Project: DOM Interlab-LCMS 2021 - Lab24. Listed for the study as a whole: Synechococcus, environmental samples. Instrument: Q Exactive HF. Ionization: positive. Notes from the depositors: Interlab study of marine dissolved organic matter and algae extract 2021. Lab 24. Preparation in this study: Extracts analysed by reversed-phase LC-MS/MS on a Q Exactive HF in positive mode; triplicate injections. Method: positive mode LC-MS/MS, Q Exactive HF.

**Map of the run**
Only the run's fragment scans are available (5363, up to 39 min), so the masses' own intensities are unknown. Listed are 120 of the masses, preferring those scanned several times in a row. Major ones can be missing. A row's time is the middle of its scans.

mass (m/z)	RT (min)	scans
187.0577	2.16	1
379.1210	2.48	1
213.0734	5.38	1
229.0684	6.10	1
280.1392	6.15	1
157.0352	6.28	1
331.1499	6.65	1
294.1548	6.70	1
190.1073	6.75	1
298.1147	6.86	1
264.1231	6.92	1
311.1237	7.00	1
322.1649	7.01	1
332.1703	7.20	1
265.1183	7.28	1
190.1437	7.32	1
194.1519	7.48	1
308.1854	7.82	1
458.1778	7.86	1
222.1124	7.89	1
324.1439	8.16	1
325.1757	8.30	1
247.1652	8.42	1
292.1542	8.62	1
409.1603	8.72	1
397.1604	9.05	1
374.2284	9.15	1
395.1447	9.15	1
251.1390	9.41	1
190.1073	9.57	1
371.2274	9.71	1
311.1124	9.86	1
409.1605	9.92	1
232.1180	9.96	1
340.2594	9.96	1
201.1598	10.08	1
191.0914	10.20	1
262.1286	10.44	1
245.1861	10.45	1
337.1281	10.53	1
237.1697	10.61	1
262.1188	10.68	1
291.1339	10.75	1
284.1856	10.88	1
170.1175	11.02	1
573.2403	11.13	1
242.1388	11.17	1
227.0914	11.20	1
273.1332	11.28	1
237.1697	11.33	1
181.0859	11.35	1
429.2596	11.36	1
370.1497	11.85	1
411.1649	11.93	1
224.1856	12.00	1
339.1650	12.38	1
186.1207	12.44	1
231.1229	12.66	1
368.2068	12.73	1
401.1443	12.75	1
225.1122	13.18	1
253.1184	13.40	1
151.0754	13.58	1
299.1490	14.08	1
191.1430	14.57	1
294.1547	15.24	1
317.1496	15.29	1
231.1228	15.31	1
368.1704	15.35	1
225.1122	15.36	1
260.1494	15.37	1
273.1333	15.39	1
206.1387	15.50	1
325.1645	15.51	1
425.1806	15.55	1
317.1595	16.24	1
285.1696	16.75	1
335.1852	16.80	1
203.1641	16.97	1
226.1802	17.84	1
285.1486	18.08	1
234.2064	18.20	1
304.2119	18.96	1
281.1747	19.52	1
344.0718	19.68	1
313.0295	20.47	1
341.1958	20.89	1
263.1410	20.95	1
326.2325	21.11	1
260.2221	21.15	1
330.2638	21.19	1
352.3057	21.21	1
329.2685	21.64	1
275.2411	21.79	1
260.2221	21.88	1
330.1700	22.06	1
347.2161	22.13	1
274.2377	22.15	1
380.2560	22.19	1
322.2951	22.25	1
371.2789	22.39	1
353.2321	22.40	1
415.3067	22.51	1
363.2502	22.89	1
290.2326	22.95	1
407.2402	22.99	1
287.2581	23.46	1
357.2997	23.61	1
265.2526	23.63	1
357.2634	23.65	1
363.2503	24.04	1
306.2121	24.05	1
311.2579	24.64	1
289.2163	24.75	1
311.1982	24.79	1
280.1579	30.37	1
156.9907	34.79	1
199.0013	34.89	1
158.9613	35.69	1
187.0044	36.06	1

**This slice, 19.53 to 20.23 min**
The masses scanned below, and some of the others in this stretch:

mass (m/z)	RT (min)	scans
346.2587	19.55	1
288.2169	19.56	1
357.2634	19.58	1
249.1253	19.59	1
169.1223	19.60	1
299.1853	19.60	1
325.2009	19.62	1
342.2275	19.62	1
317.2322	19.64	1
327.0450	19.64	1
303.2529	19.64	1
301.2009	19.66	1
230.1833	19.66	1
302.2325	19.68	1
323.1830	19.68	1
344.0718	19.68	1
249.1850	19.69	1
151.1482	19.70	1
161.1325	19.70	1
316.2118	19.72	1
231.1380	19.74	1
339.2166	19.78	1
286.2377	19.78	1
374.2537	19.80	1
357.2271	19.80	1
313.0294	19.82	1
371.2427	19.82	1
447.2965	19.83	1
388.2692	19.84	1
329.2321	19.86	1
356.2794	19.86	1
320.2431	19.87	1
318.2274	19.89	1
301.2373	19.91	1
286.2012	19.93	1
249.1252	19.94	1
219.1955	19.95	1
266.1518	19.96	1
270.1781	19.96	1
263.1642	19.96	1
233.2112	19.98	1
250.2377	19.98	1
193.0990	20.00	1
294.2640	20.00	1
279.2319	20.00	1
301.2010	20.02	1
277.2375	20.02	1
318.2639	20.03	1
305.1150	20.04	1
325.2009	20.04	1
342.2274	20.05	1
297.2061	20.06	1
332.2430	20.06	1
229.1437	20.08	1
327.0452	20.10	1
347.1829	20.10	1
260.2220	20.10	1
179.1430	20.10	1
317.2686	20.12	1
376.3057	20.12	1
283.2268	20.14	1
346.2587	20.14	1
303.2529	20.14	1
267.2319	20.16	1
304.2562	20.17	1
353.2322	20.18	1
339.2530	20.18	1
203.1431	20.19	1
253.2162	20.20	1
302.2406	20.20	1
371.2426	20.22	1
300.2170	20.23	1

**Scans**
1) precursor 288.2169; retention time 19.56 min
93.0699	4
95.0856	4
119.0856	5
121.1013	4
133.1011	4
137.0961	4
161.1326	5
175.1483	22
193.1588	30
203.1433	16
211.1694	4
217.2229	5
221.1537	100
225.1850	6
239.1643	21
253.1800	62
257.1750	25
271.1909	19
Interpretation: Ion formula C15H30NO4+; adduct and structure open.
Annotated peaks: m/z 271.1909 C15H27O4+; m/z 257.1750 C14H25O4+; m/z 253.1800 C15H25O3+; m/z 239.1643 C14H23O3+; m/z 225.1850 C14H25O2+; m/z 221.1537 C14H21O2+; m/z 211.1694 C13H23O2+; m/z 203.1433 C14H19O+; m/z 193.1588 C13H21O+; m/z 175.1483 C13H19+; m/z 161.1326 C12H17+; m/z 137.0961 C9H13O+; m/z 133.1011 C10H13+; m/z 119.0856 C9H11+; m/z 95.0856 C7H11+

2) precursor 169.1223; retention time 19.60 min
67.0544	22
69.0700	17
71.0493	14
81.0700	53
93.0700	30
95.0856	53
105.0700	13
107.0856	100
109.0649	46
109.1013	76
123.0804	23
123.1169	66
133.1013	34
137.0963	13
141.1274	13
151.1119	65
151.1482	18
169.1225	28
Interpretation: Ion formula C10H17O2+; adduct and structure open.
Annotated peaks: m/z 169.1225 precursor; m/z 151.1119 C10H15O+; m/z 141.1274 C9H17O+; m/z 137.0963 C9H13O+; m/z 133.1013 C10H13+; m/z 123.1169 C9H15+; m/z 123.0804 C8H11O+; m/z 109.1013 C8H13+; m/z 109.0649 C7H9O+; m/z 107.0856 C8H11+; m/z 105.0700 C8H9+; m/z 95.0856 C7H11+; m/z 93.0700 C7H9+; m/z 81.0700 C6H9+; m/z 71.0493 C4H7O+; m/z 69.0700 C5H9+; m/z 67.0544 C5H7+

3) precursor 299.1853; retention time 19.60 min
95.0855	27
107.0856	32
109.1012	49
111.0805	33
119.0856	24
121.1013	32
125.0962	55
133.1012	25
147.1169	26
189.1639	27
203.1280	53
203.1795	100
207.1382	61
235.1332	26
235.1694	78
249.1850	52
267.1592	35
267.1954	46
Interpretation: Ion formula probably C16H27O5+.
Annotated peaks: m/z 267.1592 C15H23O4+; m/z 235.1694 C15H23O2+; m/z 235.1332 C14H19O3+; m/z 207.1382 C13H19O2+; m/z 203.1795 C15H23+; m/z 203.1280 C10H19O4+; m/z 189.1639 C14H21+; m/z 147.1169 C11H15+; m/z 133.1012 C10H13+; m/z 125.0962 C8H13O+; m/z 121.1013 C9H13+; m/z 119.0856 C9H11+; m/z 111.0805 C7H11O+; m/z 109.1012 C8H13+; m/z 107.0856 C8H11+; m/z 95.0855 C7H11+

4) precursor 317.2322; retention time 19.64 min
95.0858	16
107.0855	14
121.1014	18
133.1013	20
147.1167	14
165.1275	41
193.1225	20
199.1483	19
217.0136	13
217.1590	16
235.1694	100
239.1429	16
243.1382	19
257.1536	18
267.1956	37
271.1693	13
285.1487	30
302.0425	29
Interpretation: Likely formula C17H32O5 ([M+H]+, ion C17H33O5+).
Annotated peaks: m/z 267.1956 C16H27O3+; m/z 235.1694 C15H23O2+; m/z 217.1590 C15H21O+; m/z 199.1483 C15H19+; m/z 165.1275 C11H17O+; m/z 147.1167 C11H15+; m/z 133.1013 C10H13+; m/z 121.1014 C9H13+; m/z 107.0855 C8H11+; m/z 95.0858 C7H11+

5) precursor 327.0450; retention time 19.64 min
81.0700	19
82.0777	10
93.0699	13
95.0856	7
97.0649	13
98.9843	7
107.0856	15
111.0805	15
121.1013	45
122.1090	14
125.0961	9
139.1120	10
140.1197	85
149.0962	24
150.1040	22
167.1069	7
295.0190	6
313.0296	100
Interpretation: Small ions: 125.0961 C8H13O+, 121.1013 C9H13+, 111.0805 C7H11O+, 107.0856 C8H11+, 97.0649 C6H9O+, 95.0856 C7H11+, 93.0699 C7H9+, 81.0700 C6H9+. Formula candidates: C15H16ClO4S+, score 0.20.

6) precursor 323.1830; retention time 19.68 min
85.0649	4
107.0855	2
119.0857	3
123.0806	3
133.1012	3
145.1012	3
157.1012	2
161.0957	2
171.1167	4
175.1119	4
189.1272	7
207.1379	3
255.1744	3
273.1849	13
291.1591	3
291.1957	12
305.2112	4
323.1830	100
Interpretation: Ion formula probably C16H28NaO5+.
Annotated peaks: m/z 323.1830 precursor; m/z 207.1379 C13H19O2+; m/z 189.1272 C13H17O+; m/z 175.1119 C12H15O+; m/z 171.1167 C13H15+; m/z 161.0957 C11H13O+; m/z 157.1012 C12H13+; m/z 145.1012 C11H13+; m/z 133.1012 C10H13+; m/z 123.0806 C8H11O+; m/z 119.0857 C9H11+; m/z 107.0855 C8H11+; m/z 85.0649 C5H9O+

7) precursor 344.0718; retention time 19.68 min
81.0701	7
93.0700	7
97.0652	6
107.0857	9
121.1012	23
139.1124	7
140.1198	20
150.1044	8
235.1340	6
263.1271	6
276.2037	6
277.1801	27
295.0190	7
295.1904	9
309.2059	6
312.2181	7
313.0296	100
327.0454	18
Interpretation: Precursor loses NH3 to 327.0454, CH5N to 313.0296. Small ions: 121.1012 C9H13+, 107.0857 C8H11+, 97.0652 C6H9O+, 93.0700 C7H9+, 81.0701 C6H9+. Formula candidates: C15H19ClNO4S+, score 0.18.

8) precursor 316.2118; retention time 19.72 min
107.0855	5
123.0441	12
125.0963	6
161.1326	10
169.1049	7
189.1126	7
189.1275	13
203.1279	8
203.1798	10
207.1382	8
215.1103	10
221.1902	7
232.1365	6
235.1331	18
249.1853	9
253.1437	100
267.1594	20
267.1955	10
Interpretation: Likely formula C16H26O5 ([M+NH4]+, ion C16H30NO5+).
Annotated peaks: m/z 267.1594 C15H23O4+; m/z 253.1437 C14H21O4+; m/z 235.1331 C14H19O3+; m/z 221.1902 C15H25O+; m/z 207.1382 C13H19O2+; m/z 203.1798 C15H23+; m/z 203.1279 C10H19O4+; m/z 189.1275 C13H17O+; m/z 189.1126 C9H17O4+; m/z 161.1326 C12H17+; m/z 125.0963 C8H13O+; m/z 123.0441 C7H7O2+; m/z 107.0855 C8H11+

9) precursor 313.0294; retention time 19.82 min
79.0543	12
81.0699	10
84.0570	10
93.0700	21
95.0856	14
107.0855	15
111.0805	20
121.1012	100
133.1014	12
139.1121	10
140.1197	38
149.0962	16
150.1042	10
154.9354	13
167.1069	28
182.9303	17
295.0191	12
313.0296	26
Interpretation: Precursor loses H2O to 295.0191. Small ions: 111.0805 C7H11O+, 107.0855 C8H11+, 95.0856 C7H11+, 93.0700 C7H9+, 81.0699 C6H9+, 79.0543 C6H7+.

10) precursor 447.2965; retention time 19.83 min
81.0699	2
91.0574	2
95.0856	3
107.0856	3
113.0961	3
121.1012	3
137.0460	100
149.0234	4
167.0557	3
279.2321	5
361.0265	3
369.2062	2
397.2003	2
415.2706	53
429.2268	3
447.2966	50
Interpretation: Precursor loses CH4O to 415.2706. Small ions: 137.0460 C5H5N4O+. Formula candidates: C24H39N4O4+, score 0.45.

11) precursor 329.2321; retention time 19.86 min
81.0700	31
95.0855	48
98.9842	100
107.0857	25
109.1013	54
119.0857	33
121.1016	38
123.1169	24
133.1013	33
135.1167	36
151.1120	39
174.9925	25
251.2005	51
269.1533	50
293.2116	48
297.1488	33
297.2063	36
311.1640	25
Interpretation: Ion formula C18H33O5+; adduct and structure open.
Annotated peaks: m/z 297.2063 C17H29O4+; m/z 293.2116 C18H29O3+; m/z 251.2005 C16H27O2+; m/z 151.1120 C10H15O+; m/z 135.1167 C10H15+; m/z 133.1013 C10H13+; m/z 123.1169 C9H15+; m/z 121.1016 C9H13+; m/z 119.0857 C9H11+; m/z 109.1013 C8H13+; m/z 107.0857 C8H11+; m/z 95.0855 C7H11+; m/z 81.0700 C6H9+

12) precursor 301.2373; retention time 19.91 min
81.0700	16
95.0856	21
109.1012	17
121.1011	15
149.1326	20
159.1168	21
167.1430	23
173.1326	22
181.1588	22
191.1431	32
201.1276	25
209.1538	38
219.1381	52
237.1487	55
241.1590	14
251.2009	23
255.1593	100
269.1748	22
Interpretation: Ion formula probably C17H33O4+.

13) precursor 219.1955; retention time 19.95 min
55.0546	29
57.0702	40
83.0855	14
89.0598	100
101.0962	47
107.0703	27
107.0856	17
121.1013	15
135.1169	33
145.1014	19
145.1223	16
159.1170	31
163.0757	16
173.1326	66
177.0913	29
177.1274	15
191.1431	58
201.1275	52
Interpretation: Ion formula C12H27O3+; adduct and structure open. This scan alone may not settle the call.
Candidates for C12H26O3 [M+H]+, with the chance of each: 1-[2-(2-butoxyethoxy)ethoxy]butane, CCCCOCCOCCOCCCC (0.10); not listed (0.90)
Annotated peaks: m/z 145.1223 C8H17O2+; m/z 135.1169 C10H15+; m/z 121.1013 C9H13+; m/z 107.0856 C8H11+; m/z 107.0703 C4H11O3+; m/z 101.0962 C6H13O+; m/z 83.0855 C6H11+; m/z 57.0702 C4H9+; m/z 55.0546 C4H7+

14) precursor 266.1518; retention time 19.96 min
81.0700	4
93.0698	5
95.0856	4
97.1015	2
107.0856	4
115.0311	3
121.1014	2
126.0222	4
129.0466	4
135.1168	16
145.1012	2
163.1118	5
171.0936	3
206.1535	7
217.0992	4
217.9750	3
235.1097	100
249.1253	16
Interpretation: Ion formula probably C12H25ClNO3+. Another ion of the same compound would help confirm this.
Annotated peaks: m/z 249.1253 C12H22ClO3+; m/z 235.1097 C11H20ClO3+; m/z 217.0992 C11H18ClO2+; m/z 135.1168 C10H15+; m/z 107.0856 C8H11+; m/z 93.0698 C7H9+; m/z 81.0700 C6H9+

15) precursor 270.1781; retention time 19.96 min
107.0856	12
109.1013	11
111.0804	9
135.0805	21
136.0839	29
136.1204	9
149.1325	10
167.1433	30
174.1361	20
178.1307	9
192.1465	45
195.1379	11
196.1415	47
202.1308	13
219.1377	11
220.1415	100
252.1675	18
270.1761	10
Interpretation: Ion formula C15H25O4+; adduct and structure open. The selected precursor is its M+1 isotope peak.

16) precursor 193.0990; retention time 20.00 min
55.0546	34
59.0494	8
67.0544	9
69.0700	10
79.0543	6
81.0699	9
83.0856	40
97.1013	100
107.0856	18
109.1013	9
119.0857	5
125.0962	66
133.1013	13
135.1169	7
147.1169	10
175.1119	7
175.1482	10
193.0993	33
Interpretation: Small ions: 125.0962 C8H13O+, 119.0857 C9H11+, 109.1013 C8H13+, 107.0856 C8H11+, 97.1013 C7H13+, 83.0856 C6H11+, 81.0699 C6H9+, 79.0543 C6H7+, 69.0700 C5H9+, 67.0544 C5H7+, 59.0494 C3H7O+, 55.0546 C4H7+. Formula candidates: C8H18O3P+, score 0.22; C10H18KO+, score 0.08.

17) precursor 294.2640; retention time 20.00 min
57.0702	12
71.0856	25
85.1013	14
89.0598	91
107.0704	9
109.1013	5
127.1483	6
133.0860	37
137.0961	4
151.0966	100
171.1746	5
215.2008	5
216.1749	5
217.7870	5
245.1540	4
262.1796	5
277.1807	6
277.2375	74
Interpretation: Tentatively 2-[2-(2-nonoxyethoxy)ethoxy]ethanol, CCCCCCCCCOCCOCCOCCO (C15H32O4, [M+NH4]+). Class: Organooxygen compounds.
Candidates for C15H32O4 [M+NH4]+, with the chance of each: 2-[2-(2-nonoxyethoxy)ethoxy]ethanol, CCCCCCCCCOCCOCCOCCO (0.51); 2-[2-[2-(7-methyloctoxy)ethoxy]ethoxy]ethanol, CC(C)CCCCCCOCCOCCOCCO (0.03); not listed (0.46)
Annotated peaks: m/z 277.2375 C15H33O4+; m/z 215.2008 C13H27O2+; m/z 151.0966 C6H15O4+; m/z 137.0961 C9H13O+; m/z 127.1483 C9H19+; m/z 109.1013 C8H13+; m/z 107.0704 C4H11O3+; m/z 85.1013 C6H13+; m/z 71.0856 C5H11+; m/z 57.0702 C4H9+

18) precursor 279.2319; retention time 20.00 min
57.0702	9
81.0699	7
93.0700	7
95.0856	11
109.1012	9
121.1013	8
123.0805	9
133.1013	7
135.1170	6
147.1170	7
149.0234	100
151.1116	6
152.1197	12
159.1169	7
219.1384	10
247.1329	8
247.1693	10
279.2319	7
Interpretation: Ion formula C18H31O2+; adduct and structure open. Much of the strong signal is not assigned to this ion.

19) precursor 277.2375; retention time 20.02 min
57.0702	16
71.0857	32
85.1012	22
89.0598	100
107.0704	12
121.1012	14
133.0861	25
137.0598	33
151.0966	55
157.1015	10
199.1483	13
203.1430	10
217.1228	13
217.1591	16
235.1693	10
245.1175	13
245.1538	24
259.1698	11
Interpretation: Appears at about the same time as scan 17, and the two masses fit one molecule, C15H32O4, as [M+NH4]+ there and [M+H]+ here. Tentatively 2-[2-(2-nonoxyethoxy)ethoxy]ethanol, CCCCCCCCCOCCOCCOCCO or a related isomer (C15H32O4, [M+H]+).
Candidates for C15H32O4 [M+H]+, with the chance of each: 2-[2-(2-nonoxyethoxy)ethoxy]ethanol, CCCCCCCCCOCCOCCOCCO (0.25); not listed (0.75)
Annotated peaks: m/z 151.0966 C6H15O4+; m/z 121.1012 C9H13+; m/z 107.0704 C4H11O3+; m/z 85.1012 C6H13+; m/z 71.0857 C5H11+; m/z 57.0702 C4H9+

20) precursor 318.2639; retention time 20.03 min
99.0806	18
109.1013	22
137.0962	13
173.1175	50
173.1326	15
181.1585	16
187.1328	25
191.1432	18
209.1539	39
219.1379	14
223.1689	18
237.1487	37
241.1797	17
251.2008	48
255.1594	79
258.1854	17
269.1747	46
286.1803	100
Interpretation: Ion formula C17H36NO4+; adduct and structure open. Another ion of the same compound would help confirm this.

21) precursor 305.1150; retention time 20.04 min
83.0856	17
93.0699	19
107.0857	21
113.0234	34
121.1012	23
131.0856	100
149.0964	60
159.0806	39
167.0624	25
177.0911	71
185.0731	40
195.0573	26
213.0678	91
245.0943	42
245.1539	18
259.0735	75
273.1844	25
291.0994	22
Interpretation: Likely formula C14H21ClO5 ([M+H]+, ion C14H22ClO5+).
Annotated peaks: m/z 291.0994 C13H20ClO5+; m/z 259.0735 C12H16ClO4+; m/z 245.0943 C12H18ClO3+; m/z 213.0678 C11H14ClO2+; m/z 195.0573 C11H12ClO+; m/z 185.0731 C10H14ClO+; m/z 177.0911 C11H13O2+; m/z 167.0624 C10H12Cl+; m/z 159.0806 C11H11O+; m/z 149.0964 C10H13O+; m/z 131.0856 C10H11+; m/z 121.1012 C9H13+; m/z 113.0234 C5H5O3+; m/z 107.0857 C8H11+; m/z 93.0699 C7H9+; m/z 83.0856 C6H11+

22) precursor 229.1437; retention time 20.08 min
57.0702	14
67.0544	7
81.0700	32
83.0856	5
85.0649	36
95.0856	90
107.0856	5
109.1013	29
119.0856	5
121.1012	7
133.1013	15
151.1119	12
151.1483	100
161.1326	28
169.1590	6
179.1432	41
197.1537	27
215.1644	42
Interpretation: Likely formula C12H20O4 ([M+H]+, ion C12H21O4+).
Annotated peaks: m/z 151.1483 C11H19+; m/z 151.1119 C10H15O+; m/z 133.1013 C10H13+; m/z 121.1012 C9H13+; m/z 119.0856 C9H11+; m/z 109.1013 C8H13+; m/z 107.0856 C8H11+; m/z 95.0856 C7H11+; m/z 85.0649 C5H9O+; m/z 83.0856 C6H11+; m/z 81.0700 C6H9+; m/z 67.0544 C5H7+; m/z 57.0702 C4H9+

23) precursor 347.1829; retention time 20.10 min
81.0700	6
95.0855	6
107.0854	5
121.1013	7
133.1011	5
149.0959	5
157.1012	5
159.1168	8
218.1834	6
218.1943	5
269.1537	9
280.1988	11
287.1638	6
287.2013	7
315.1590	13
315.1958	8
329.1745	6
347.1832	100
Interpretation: Likely formula C18H28O5 ([M+Na]+, ion C18H28NaO5+). Another ion of the same compound would help confirm this.
Annotated peaks: m/z 347.1832 precursor; m/z 287.1638 C18H23O3+; m/z 269.1537 C18H21O2+; m/z 159.1168 C12H15+; m/z 157.1012 C12H13+; m/z 149.0959 C10H13O+; m/z 133.1011 C10H13+; m/z 121.1013 C9H13+; m/z 107.0854 C8H11+; m/z 95.0855 C7H11+; m/z 81.0700 C6H9+

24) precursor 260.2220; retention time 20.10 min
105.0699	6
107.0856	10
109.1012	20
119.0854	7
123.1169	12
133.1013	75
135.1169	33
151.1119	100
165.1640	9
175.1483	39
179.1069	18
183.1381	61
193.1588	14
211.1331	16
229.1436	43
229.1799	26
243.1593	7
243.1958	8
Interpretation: Likely formula C14H26O3 ([M+NH4]+, ion C14H30NO3+).
Annotated peaks: m/z 243.1958 C14H27O3+; m/z 229.1799 C13H25O3+; m/z 193.1588 C13H21O+; m/z 183.1381 C11H19O2+; m/z 175.1483 C13H19+; m/z 165.1640 C12H21+; m/z 135.1169 C10H15+; m/z 133.1013 C10H13+; m/z 123.1169 C9H15+; m/z 119.0854 C9H11+; m/z 109.1012 C8H13+; m/z 107.0856 C8H11+; m/z 105.0699 C8H9+

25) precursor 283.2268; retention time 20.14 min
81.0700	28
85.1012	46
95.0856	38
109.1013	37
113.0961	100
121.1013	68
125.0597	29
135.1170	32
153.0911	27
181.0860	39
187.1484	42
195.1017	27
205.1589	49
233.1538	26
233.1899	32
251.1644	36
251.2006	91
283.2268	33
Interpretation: Likely formula C17H30O3 ([M+H]+, ion C17H31O3+).
Annotated peaks: m/z 283.2268 precursor; m/z 251.2006 C16H27O2+; m/z 233.1899 C16H25O+; m/z 205.1589 C14H21O+; m/z 187.1484 C14H19+; m/z 153.0911 C9H13O2+; m/z 135.1170 C10H15+; m/z 125.0597 C7H9O2+; m/z 121.1013 C9H13+; m/z 113.0961 C7H13O+; m/z 109.1013 C8H13+; m/z 95.0856 C7H11+; m/z 85.1012 C6H13+; m/z 81.0700 C6H9+

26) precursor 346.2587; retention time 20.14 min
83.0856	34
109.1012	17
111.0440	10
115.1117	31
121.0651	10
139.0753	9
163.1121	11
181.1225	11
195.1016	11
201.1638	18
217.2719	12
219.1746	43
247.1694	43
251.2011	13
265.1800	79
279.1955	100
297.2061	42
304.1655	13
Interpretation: Likely formula C18H32O5 ([M+NH4]+, ion C18H36NO5+).
Annotated peaks: m/z 297.2061 C17H29O4+; m/z 279.1955 C17H27O3+; m/z 265.1800 C16H25O3+; m/z 251.2011 C16H27O2+; m/z 247.1694 C16H23O2+; m/z 219.1746 C15H23O+; m/z 201.1638 C15H21+; m/z 181.1225 C11H17O2+; m/z 163.1121 C11H15O+; m/z 139.0753 C8H11O2+; m/z 121.0651 C8H9O+; m/z 115.1117 C7H15O+; m/z 111.0440 C6H7O2+; m/z 109.1012 C8H13+; m/z 83.0856 C6H11+

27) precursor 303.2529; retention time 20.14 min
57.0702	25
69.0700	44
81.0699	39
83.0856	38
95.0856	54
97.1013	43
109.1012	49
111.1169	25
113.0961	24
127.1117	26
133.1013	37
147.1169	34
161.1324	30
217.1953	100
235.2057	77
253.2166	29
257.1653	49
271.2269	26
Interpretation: Likely formula C17H34O4 ([M+H]+, ion C17H35O4+). Class: Fatty Acyls.
Candidates for C17H34O4 [M+H]+, with the chance of each: methyl 10,16-dihydroxyhexadecanoate, COC(=O)CCCCCCCCC(O)CCCCCCO (0.28); methyl 9,16-dihydroxyhexadecanoate, COC(=O)CCCCCCCC(O)CCCCCCCO (0.14); methyl 7,16-dihydroxyhexadecanoate, COC(=O)CCCCCC(O)CCCCCCCCCO (0.04); methyl 8,16-dihydroxyhexadecanoate, COC(=O)CCCCCCC(O)CCCCCCCCO (0.03); not listed (0.51)
Annotated peaks: m/z 271.2269 C16H31O3+; m/z 253.2166 C16H29O2+; m/z 235.2057 C16H27O+; m/z 217.1953 C16H25+; m/z 161.1324 C12H17+; m/z 147.1169 C11H15+; m/z 133.1013 C10H13+; m/z 127.1117 C8H15O+; m/z 113.0961 C7H13O+; m/z 111.1169 C8H15+; m/z 109.1012 C8H13+; m/z 97.1013 C7H13+; m/z 95.0856 C7H11+; m/z 83.0856 C6H11+; m/z 81.0699 C6H9+; m/z 69.0700 C5H9+; m/z 57.0702 C4H9+

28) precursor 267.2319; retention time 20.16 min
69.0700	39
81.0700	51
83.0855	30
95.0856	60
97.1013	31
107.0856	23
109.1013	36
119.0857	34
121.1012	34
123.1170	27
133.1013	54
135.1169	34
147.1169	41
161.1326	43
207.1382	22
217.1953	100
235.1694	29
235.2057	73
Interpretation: A weak lead: FA 16:1;O methyl ester, C17H32O3, [M+H-H2O]+.
Annotated peaks: m/z 235.2057 C16H27O+; m/z 217.1953 C16H25+; m/z 135.1169 C10H15+; m/z 133.1013 C10H13+; m/z 123.1170 C9H15+; m/z 121.1012 C9H13+; m/z 119.0857 C9H11+; m/z 109.1013 C8H13+; m/z 107.0856 C8H11+; m/z 97.1013 C7H13+; m/z 95.0856 C7H11+; m/z 83.0855 C6H11+; m/z 81.0700 C6H9+; m/z 69.0700 C5H9+

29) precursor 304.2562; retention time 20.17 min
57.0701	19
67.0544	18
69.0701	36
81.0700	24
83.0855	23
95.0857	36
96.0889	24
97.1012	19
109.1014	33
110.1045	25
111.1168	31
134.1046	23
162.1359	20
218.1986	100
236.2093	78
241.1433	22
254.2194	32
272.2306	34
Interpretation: Ion formula probably C17H35O4+. The selected precursor is its M+1 isotope peak.

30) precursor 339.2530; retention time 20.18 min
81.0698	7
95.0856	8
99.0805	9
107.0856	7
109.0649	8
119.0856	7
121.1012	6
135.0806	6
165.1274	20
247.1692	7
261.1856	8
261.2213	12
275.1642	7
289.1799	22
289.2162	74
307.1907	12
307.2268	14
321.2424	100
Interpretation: Likely formula C20H34O4 ([M+H]+, ion C20H35O4+).
Annotated peaks: m/z 321.2424 C20H33O3+; m/z 307.2268 C19H31O3+; m/z 289.2162 C19H29O2+; m/z 261.2213 C18H29O+; m/z 261.1856 C17H25O2+; m/z 165.1274 C11H17O+; m/z 135.0806 C9H11O+; m/z 121.1012 C9H13+; m/z 119.0856 C9H11+; m/z 109.0649 C7H9O+; m/z 107.0856 C8H11+; m/z 99.0805 C6H11O+; m/z 95.0856 C7H11+; m/z 81.0698 C6H9+

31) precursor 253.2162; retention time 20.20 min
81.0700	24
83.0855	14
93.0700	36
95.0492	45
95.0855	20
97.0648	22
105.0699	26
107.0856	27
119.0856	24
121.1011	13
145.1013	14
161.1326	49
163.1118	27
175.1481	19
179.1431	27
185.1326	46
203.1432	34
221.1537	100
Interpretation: Ion formula C16H29O2+; adduct and structure open.
Annotated peaks: m/z 179.1431 C12H19O+; m/z 175.1481 C13H19+; m/z 121.1011 C9H13+; m/z 119.0856 C9H11+; m/z 107.0856 C8H11+; m/z 105.0699 C8H9+; m/z 97.0648 C6H9O+; m/z 95.0855 C7H11+; m/z 95.0492 C6H7O+; m/z 93.0700 C7H9+; m/z 83.0855 C6H11+; m/z 81.0700 C6H9+

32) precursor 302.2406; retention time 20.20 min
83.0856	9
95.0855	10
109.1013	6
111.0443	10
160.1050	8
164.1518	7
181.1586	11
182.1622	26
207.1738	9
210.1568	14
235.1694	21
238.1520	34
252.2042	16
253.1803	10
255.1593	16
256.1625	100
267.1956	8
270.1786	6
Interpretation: Ion formula probably C17H33O4+. The selected precursor is its M+1 isotope peak.

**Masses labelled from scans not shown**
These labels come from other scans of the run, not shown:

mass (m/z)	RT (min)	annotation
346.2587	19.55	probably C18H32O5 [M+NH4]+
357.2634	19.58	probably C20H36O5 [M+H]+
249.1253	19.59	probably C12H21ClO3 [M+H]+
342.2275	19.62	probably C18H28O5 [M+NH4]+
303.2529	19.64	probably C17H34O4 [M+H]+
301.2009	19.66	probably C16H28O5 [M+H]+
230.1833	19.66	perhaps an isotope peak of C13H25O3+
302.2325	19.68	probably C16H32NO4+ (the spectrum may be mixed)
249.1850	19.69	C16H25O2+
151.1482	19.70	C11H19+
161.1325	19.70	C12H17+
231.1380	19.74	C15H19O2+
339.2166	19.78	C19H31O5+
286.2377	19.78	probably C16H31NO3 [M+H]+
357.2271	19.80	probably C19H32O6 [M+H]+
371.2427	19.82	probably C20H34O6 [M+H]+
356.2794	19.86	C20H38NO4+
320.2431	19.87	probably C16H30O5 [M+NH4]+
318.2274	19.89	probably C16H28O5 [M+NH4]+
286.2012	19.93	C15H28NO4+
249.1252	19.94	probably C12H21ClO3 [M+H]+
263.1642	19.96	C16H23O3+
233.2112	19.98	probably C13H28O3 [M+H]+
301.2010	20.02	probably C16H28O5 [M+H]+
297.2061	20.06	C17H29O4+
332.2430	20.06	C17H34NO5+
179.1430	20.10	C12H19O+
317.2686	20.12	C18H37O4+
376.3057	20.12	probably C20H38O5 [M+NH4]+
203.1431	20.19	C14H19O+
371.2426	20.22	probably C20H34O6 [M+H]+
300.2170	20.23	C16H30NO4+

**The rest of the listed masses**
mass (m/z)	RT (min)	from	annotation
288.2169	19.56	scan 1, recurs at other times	C15H30NO4+ (perhaps background, or a peak's tail)
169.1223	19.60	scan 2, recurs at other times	C10H17O2+ (perhaps background, or a peak's tail)
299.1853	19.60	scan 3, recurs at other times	tentatively C16H27O5+ (perhaps background, or a peak's tail)
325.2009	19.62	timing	probably [M+H]+ of the molecule that gives 342.2275 (C18H28O5)
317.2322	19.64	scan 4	probably C17H32O5 [M+H]+
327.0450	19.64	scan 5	unlabelled
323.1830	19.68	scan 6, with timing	probably [M+Na]+ of the molecule that gives 301.2009 (C16H28O5)
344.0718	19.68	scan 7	unlabelled
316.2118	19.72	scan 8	probably C16H26O5 [M+NH4]+
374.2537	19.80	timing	probably [M+NH4]+ of the molecule that gives 357.2271 (C19H32O6)
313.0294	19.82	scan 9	unlabelled
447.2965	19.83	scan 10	unlabelled
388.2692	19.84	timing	probably [M+NH4]+ of the molecule that gives 371.2427 (C20H34O6)
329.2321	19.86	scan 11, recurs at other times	C18H33O5+ (perhaps background, or a peak's tail)
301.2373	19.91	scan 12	tentatively C17H33O4+
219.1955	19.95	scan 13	probably C12H27O3+
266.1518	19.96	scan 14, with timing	probably [M+NH4]+ of the molecule that gives 249.1252 (C12H21ClO3)
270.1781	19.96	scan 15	perhaps an isotope peak of C15H25O4+
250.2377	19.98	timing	probably [M+NH4]+ of the molecule that gives 233.2112 (C13H28O3)
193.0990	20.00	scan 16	unlabelled
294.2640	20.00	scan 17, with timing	probably [M+NH4]+ of the molecule that gives 277.2375 (tentatively 2-[2-(2-nonoxyethoxy)ethoxy]ethanol or an isomer), usually a lab contaminant
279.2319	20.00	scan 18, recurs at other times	probably C18H31O2+ (the spectrum may be mixed) (perhaps background, or a peak's tail)
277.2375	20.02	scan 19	tentatively 2-[2-(2-nonoxyethoxy)ethoxy]ethanol or an isomer, C15H32O4 [M+H]+, usually a lab contaminant
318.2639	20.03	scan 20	probably C17H36NO4+
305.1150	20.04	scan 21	probably C14H21ClO5 [M+H]+
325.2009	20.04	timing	probably [M+H]+ of the molecule that gives 347.1829 (C18H28O5)
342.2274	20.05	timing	probably [M+NH4]+ of the molecule that gives 347.1829 (C18H28O5)
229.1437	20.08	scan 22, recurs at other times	probably C12H20O4 [M+H]+ (perhaps background, or a peak's tail)
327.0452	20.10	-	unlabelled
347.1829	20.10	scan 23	probably C18H28O5 [M+Na]+
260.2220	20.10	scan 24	probably C14H26O3 [M+NH4]+
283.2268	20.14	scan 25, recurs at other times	probably C17H30O3 [M+H]+ (perhaps background, or a peak's tail)
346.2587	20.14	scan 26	probably C18H32O5 [M+NH4]+
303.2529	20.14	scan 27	probably C17H34O4 [M+H]+
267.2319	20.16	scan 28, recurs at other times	tentatively FA 16:1;O methyl ester, C17H32O3 [M+H-H2O]+ (perhaps background, or a peak's tail)
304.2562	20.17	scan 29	perhaps an isotope peak of C17H35O4+
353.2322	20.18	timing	probably [M+H-H2O]+ of the molecule that gives 371.2426 (C20H34O6)
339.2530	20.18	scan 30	probably C20H34O4 [M+H]+
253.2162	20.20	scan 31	C16H29O2+
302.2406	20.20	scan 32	perhaps an isotope peak of C17H33O4+

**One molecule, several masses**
- At 19.62 min, 2 masses probably come from one molecule, C18H28O5: 342.2275 [M+NH4]+ and 325.2009 [M+H]+.
- At 19.66 min, 2 masses probably come from one molecule, C16H28O5: 301.2009 [M+H]+ and 323.1830 [M+Na]+.
- At 19.80 min, 2 masses probably come from one molecule, C19H32O6: 357.2271 [M+H]+ and 374.2537 [M+NH4]+.
- At 19.82 min, 2 masses probably come from one molecule, C20H34O6: 371.2427 [M+H]+ and 388.2692 [M+NH4]+.
- At 19.94 min, 2 masses probably come from one molecule, C12H21ClO3: 249.1252 [M+H]+ and 266.1518 [M+NH4]+.
- At 19.98 min, 2 masses probably come from one molecule, C13H28O3: 233.2112 [M+H]+ and 250.2377 [M+NH4]+.
- At 20.02 min, 2 masses probably come from one molecule, tentatively 2-[2-(2-nonoxyethoxy)ethoxy]ethanol or an isomer (C15H32O4), usually a lab contaminant: 277.2375 [M+H]+ and 294.2640 [M+NH4]+.
- At 20.10 min, 3 masses probably come from one molecule, C18H28O5: 347.1829 [M+Na]+, 325.2009 [M+H]+ and 342.2274 [M+NH4]+.
- At 20.22 min, 2 masses probably come from one molecule, C20H34O6: 371.2426 [M+H]+ and 353.2322 [M+H-H2O]+.